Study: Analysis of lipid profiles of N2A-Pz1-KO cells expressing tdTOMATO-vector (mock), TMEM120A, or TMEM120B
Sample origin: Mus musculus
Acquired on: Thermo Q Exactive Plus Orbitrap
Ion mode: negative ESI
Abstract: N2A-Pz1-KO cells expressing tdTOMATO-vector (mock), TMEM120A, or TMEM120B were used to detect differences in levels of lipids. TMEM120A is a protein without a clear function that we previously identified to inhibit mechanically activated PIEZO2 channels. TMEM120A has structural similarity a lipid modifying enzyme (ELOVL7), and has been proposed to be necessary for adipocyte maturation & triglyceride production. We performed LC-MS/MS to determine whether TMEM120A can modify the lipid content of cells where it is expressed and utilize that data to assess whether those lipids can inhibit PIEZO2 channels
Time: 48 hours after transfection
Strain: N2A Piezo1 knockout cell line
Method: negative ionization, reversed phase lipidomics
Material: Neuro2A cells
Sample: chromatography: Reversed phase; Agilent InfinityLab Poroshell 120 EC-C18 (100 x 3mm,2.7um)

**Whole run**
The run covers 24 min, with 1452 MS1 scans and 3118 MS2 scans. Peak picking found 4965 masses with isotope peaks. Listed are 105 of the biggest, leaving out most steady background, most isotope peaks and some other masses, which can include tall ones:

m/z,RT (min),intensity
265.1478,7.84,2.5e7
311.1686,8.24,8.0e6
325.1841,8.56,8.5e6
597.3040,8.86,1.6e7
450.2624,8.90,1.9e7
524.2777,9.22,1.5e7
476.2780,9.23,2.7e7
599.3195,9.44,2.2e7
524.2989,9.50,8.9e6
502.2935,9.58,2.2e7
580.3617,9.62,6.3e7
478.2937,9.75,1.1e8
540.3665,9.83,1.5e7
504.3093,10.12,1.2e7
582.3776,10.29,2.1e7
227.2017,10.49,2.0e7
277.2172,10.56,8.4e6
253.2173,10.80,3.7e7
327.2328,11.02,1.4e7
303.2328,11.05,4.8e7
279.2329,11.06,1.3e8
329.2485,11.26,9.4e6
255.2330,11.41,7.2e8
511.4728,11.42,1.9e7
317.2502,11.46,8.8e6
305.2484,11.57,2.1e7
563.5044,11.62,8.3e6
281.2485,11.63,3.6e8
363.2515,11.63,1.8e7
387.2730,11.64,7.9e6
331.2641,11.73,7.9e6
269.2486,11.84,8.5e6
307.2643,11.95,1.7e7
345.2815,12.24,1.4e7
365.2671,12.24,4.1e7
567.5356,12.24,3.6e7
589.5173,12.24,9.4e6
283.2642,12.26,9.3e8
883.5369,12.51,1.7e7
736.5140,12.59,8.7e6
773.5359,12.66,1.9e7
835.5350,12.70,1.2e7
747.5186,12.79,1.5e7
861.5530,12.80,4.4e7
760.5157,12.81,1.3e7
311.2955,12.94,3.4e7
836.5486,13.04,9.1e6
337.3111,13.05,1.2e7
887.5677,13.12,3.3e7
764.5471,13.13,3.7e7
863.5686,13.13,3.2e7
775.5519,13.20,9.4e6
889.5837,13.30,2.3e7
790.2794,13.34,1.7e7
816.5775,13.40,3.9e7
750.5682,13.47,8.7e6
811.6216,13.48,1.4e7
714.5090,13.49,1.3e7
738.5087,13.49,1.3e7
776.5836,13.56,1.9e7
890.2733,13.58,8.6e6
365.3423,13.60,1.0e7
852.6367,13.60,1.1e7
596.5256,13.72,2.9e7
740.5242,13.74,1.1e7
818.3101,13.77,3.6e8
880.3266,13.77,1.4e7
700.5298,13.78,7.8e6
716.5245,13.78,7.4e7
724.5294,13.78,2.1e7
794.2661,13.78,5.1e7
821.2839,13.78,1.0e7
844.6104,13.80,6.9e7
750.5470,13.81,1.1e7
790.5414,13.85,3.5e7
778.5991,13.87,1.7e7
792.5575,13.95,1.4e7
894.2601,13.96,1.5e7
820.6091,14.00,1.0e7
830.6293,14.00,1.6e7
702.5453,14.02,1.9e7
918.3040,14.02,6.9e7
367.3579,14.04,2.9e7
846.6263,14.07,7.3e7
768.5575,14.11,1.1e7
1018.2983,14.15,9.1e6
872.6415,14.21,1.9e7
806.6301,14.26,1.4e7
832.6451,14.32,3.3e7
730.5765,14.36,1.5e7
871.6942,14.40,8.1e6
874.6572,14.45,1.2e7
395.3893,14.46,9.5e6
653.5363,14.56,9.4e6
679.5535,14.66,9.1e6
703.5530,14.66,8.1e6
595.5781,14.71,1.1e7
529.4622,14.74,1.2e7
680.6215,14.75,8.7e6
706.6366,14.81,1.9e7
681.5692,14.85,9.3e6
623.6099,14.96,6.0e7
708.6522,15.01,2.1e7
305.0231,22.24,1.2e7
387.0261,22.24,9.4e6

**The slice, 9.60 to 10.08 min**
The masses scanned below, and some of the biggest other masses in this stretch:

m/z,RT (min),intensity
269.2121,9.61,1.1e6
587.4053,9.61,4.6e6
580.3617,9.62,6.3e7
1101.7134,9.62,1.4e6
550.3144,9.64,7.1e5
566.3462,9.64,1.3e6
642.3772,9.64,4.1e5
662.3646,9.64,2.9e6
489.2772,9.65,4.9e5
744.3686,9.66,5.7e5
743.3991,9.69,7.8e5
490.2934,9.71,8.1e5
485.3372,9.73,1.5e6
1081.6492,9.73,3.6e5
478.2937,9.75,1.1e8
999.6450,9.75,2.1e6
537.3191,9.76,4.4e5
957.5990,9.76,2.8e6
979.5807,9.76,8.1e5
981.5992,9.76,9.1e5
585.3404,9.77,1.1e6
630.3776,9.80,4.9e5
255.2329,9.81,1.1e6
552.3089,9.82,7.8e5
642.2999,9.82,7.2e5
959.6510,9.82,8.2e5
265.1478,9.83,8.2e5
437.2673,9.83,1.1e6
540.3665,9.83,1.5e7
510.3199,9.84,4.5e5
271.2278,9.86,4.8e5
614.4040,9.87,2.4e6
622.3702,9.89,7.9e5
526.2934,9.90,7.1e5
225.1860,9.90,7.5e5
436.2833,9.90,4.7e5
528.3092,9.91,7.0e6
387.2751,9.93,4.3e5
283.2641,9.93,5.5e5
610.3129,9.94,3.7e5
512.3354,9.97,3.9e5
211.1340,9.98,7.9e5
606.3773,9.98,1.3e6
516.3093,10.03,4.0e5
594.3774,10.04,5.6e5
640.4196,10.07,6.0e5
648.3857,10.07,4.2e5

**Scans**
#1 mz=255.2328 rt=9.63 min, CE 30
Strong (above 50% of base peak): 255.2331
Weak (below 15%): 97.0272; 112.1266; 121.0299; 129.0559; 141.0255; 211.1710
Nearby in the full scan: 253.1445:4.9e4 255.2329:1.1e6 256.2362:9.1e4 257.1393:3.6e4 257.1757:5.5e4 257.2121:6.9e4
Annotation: Best ion formula, uncertain: C16H31O2-. Possibly formed in the source.

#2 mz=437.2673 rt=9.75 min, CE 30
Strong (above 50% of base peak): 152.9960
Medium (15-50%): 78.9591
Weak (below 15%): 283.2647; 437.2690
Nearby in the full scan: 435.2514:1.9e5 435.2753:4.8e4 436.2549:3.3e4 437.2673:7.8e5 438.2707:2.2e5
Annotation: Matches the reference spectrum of LPA 18:0: C21H43O7P, ion [M-H]-. The spectrum gives chain length, not branching or attachment site.
Annotated peaks:
  78.9591 = O3P-
  152.9960 = C3H6O5P-
  283.2647 = C18H35O2-
  437.2690 = C21H42O7P- (precursor)

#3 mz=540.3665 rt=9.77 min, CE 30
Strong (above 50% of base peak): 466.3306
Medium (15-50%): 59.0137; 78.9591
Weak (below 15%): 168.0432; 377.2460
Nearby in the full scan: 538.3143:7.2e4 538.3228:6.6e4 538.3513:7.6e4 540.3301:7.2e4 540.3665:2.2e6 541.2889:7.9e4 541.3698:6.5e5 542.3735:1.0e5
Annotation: A weak lead: PC O-16:0, C24H52NO6P, [M+CH3COO]-.
Annotated peaks:
  59.0137 = C2H3O2-
  78.9591 = O3P-
  168.0432 = C4H11NO4P-
  377.2460 = C19H38O5P-
  466.3306 = C23H49NO6P- (C3H6O2 lost)

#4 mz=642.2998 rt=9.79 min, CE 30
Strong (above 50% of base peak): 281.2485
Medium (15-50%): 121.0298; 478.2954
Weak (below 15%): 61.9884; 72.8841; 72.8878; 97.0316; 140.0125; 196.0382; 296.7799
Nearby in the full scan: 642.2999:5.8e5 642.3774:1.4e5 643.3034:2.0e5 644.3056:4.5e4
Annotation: Likely the lipid LPE 22:4 (C27H48NO7P, [M+CF3COO]-). Another ion of the same compound would help confirm this.
Annotated peaks:
  97.0316 = C2H6FO3-
  281.2485 = C18H33O2-

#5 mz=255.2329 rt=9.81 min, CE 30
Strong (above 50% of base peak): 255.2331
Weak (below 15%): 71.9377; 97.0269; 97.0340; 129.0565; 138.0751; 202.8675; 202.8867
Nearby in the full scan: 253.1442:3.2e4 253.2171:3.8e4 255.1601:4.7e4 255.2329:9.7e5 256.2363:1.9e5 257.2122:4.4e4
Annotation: Best ion formula, uncertain: C16H31O2-. Possibly formed in the source.

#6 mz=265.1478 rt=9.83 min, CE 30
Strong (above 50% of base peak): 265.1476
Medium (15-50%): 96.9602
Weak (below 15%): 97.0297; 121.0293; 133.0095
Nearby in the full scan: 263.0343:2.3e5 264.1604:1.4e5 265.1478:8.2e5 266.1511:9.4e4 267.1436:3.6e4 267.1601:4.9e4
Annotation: Likely Dodecyl sulfate, CCCCCCCCCCCCOS(=O)(=O)O or a close isomer (C12H26O4S, [M-H]-). Likely class: Organic sulfuric acids and derivatives.
Annotated peaks:
  96.9602 = HO4S-
  97.0297 = C5H5O2-
  265.1476 = C12H25O4S- (precursor)

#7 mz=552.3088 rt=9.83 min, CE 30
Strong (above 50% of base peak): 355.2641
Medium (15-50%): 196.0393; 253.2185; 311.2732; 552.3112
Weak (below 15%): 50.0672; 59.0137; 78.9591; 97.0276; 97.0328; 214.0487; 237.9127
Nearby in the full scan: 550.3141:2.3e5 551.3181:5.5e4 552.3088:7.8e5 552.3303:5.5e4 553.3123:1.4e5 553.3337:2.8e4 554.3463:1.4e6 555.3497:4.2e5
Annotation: [M-H]- of LPE 24:6, C29H48NO7P (rule-based lipid annotation).
Annotated peaks:
  59.0137 = C2H3O2-
  78.9591 = O3P-
  214.0487 = C5H13NO6P-
  253.2185 = C16H29O2-
  311.2732 = C23H35-
  552.3112 = C29H47NO7P- (precursor)

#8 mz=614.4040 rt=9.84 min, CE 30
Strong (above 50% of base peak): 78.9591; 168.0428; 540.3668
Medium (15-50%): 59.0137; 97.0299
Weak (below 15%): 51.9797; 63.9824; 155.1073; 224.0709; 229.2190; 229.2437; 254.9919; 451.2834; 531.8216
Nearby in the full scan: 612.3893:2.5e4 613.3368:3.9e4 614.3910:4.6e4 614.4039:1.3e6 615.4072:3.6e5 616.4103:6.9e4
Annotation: Candidate ion formulas, none certain: C29H61NO10P- 0.79. Under C29H61NO10P-: fragment formulas: 540.3668 C26H55NO8P-, 451.2834 C22H44O7P-, 168.0428 C4H11NO4P-, 97.0299 C5H5O2-, 78.9591 O3P-, 59.0137 C2H3O2-.

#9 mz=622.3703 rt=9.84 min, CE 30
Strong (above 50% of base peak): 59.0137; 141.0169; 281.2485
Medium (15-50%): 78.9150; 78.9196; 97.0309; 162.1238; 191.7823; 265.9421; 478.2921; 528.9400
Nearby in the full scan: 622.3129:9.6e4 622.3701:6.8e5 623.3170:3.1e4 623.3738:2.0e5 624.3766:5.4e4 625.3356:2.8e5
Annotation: Small ions: 162.1238 C6H16N3O2-, 59.0137 C2H3O2-.

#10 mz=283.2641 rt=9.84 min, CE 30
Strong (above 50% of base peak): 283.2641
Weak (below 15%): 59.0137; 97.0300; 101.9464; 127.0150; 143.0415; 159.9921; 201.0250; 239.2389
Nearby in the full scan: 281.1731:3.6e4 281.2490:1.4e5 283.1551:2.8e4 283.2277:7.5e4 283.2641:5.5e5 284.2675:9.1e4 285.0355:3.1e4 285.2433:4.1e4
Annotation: Likely formula C18H36O2 ([M-H]-, ion C18H35O2-).

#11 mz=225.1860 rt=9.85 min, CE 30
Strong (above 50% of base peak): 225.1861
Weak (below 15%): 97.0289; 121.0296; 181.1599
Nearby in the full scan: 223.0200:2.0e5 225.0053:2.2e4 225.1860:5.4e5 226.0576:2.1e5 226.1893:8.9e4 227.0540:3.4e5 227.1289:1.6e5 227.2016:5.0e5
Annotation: Likely formula C14H26O2 ([M-H]-, ion C14H25O2-).

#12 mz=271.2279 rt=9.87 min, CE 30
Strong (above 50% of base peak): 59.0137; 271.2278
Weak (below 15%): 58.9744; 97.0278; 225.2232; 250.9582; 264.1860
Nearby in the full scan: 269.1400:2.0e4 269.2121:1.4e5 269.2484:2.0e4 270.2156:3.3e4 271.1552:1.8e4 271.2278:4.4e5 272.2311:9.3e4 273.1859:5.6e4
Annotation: Best ion formula, uncertain: C16H31O3-.
Annotated peaks:
  59.0137 = C2H3O2-
  225.2232 = C15H29O- (CH2O2 lost)
  271.2278 = C16H31O3- (precursor)

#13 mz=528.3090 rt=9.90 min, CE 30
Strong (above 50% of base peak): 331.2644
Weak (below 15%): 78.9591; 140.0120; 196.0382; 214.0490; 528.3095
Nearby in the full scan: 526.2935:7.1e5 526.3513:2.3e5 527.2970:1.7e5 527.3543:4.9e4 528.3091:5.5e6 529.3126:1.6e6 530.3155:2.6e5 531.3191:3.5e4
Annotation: Fragments are those of a lysophosphatidylethanolamine. Mass fits LPE 22:4, C27H48NO7P, as [M-H]-.
Annotated peaks:
  78.9591 = O3P-
  196.0382 = C5H11NO5P-
  214.0490 = C5H13NO6P-
  331.2644 = C22H35O2-
  528.3095 = C27H47NO7P- (precursor)

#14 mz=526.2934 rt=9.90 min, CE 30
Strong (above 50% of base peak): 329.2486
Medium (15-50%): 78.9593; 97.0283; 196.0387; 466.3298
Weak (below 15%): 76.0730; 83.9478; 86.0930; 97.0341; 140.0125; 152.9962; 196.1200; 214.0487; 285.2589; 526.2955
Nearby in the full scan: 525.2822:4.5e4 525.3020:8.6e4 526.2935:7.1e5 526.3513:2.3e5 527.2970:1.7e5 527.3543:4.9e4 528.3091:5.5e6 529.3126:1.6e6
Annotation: Fragments are those of a lysophosphatidylethanolamine. Mass fits LPE 22:5, C27H46NO7P, as [M-H]-. The chain is known only by its carbons and double bonds.
Annotated peaks:
  78.9593 = O3P-
  140.0125 = C2H7NO4P-
  152.9962 = C3H6O5P-
  196.0387 = C5H11NO5P-
  214.0487 = C5H13NO6P-
  285.2589 = C21H33-
  329.2486 = C22H33O2-
  526.2955 = C27H45NO7P- (precursor)

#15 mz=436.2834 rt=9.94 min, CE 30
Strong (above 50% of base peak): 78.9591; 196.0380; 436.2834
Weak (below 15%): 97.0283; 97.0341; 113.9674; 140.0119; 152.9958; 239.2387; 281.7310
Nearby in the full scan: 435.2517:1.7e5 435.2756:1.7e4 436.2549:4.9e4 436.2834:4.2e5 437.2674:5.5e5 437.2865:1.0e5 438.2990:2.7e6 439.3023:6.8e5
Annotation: A weak lead: LPE O-16:1, C21H44NO6P, [M-H]-.
Annotated peaks:
  78.9591 = O3P-
  140.0119 = C2H7NO4P-
  152.9958 = C3H6O5P-
  196.0380 = C5H11NO5P-
  239.2387 = C16H31O-
  436.2834 = C21H43NO6P- (precursor)

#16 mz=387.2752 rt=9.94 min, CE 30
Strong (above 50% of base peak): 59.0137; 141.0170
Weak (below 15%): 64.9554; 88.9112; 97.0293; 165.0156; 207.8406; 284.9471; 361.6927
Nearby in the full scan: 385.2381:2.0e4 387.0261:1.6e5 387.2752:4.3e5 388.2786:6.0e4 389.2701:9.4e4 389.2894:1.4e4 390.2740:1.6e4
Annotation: Best ion formula, uncertain: C21H39O6-.
Annotated peaks:
  59.0137 = C2H3O2-
  97.0293 = C5H5O2-

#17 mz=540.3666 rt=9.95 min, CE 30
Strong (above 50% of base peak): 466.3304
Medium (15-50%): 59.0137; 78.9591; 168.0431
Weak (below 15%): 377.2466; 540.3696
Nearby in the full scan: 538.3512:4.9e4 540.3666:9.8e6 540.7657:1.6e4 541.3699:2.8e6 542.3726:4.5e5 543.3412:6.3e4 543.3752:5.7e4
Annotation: A weak lead: PC O-16:0, C24H52NO6P, [M+CH3COO]-.
Annotated peaks:
  59.0137 = C2H3O2-
  78.9591 = O3P-
  168.0431 = C4H11NO4P-
  377.2466 = C19H38O5P-
  466.3304 = C23H49NO6P- (C3H6O2 lost)
  540.3696 = C26H55NO8P- (precursor)

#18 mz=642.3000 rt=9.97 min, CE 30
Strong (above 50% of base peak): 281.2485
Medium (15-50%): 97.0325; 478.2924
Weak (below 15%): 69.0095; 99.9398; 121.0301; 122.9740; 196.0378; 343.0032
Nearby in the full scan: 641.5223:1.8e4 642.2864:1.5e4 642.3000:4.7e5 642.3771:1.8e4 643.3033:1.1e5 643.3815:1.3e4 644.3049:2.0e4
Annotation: Likely the lipid LPE 22:4 (C27H48NO7P, [M+CF3COO]-). Another ion of the same compound would help confirm this.
Annotated peaks:
  97.0325 = C5H4FN-•
  122.9740 = C2FO5-
  281.2485 = C18H33O2-

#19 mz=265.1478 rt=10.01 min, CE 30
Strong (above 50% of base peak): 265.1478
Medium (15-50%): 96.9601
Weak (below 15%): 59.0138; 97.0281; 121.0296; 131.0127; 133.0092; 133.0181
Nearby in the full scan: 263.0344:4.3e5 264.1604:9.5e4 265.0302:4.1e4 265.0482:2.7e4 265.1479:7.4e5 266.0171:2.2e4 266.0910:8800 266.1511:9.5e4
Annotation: Likely Dodecyl sulfate, CCCCCCCCCCCCOS(=O)(=O)O or a close isomer (C12H26O4S, [M-H]-).
Annotated peaks:
  96.9601 = HO4S-
  265.1478 = C12H25O4S- (precursor)

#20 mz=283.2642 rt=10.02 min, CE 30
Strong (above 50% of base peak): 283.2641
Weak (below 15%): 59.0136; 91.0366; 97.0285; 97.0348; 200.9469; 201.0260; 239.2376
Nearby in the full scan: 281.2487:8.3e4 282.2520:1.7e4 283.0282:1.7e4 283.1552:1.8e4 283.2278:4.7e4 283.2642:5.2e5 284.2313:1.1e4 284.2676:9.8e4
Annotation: The ion is C18H35O2-.

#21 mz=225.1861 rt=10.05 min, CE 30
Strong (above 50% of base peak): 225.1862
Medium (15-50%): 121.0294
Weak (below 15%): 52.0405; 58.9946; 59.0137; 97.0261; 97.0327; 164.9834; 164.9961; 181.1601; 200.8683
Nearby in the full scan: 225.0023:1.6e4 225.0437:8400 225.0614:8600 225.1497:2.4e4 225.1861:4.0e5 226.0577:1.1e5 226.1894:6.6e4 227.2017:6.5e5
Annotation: The ion is C14H25O2-. This scan alone may not settle the call.

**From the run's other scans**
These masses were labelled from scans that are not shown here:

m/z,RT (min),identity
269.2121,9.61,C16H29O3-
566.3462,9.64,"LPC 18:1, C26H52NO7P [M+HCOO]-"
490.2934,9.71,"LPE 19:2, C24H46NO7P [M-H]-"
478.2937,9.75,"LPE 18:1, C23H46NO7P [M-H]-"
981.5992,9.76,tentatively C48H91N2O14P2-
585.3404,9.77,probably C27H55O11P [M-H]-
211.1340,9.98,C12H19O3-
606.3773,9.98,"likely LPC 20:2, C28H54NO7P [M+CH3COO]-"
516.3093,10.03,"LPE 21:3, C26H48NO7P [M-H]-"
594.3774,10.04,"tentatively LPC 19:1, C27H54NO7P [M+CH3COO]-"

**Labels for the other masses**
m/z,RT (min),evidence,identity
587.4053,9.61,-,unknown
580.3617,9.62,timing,probably [M+CH3COO]- of the molecule that gives 566.3462 (LPC 18:1)
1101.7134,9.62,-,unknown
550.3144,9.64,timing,probably [M+CH3COO]- of the molecule that gives 490.2934 (LPE 19:2)
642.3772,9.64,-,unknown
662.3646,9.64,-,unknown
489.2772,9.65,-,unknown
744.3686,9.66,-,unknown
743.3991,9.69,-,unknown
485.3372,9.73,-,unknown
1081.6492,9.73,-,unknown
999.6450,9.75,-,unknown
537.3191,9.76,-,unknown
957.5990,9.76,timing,probably [2M-H]- of the molecule that gives 478.2937 (LPE 18:1)
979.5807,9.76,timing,probably [2M+Na-2H]- of the molecule that gives 478.2937 (LPE 18:1)
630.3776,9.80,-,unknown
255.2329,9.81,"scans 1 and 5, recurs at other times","tentatively C16H31O2- (perhaps background, or a peak's tail)"
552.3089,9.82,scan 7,"LPE 24:6, C29H48NO7P [M-H]-"
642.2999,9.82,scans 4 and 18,"likely LPE 22:4, C27H48NO7P [M+CF3COO]-"
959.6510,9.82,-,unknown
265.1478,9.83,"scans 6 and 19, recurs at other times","likely Dodecyl sulfate or an isomer, C12H26O4S [M-H]-, usually a lab contaminant (perhaps background, or a peak's tail)"
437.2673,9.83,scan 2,"putatively LPA 18:0, C21H43O7P [M-H]-"
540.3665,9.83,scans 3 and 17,"tentatively PC O-16:0, C24H52NO6P [M+CH3COO]-"
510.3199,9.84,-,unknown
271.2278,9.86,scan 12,tentatively C16H31O3-
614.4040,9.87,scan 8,unknown
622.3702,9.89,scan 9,unknown
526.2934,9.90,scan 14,"LPE 22:5, C27H46NO7P [M-H]-"
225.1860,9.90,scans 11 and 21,probably C14H26O2 [M-H]-
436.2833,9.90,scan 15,"tentatively LPE O-16:1, C21H44NO6P [M-H]-"
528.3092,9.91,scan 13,"LPE 22:4, C27H48NO7P [M-H]-"
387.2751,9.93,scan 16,tentatively C21H39O6-
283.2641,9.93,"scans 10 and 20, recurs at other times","probably C18H36O2 [M-H]- (perhaps background, or a peak's tail)"
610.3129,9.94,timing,probably [M-H+CH3COONa]- of the molecule that gives 528.3092 (LPE 22:4)
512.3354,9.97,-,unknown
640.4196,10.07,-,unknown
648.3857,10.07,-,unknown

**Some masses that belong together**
- At 9.64 min, 2 masses probably come from one molecule, LPC 18:1 (C26H52NO7P): 566.3462 [M+HCOO]- and 580.3617 [M+CH3COO]-.
- At 9.71 min, 2 masses probably come from one molecule, LPE 19:2 (C24H46NO7P): 490.2934 [M-H]- and 550.3144 [M+CH3COO]-.
- At 9.75 min, 3 masses probably come from one molecule, LPE 18:1 (C23H46NO7P): 478.2937 [M-H]-, 957.5990 [2M-H]- and 979.5807 [2M+Na-2H]-.
- At 9.91 min, 2 masses probably come from one molecule, LPE 22:4 (C27H48NO7P): 528.3092 [M-H]- and 610.3129 [M-H+CH3COONa]-.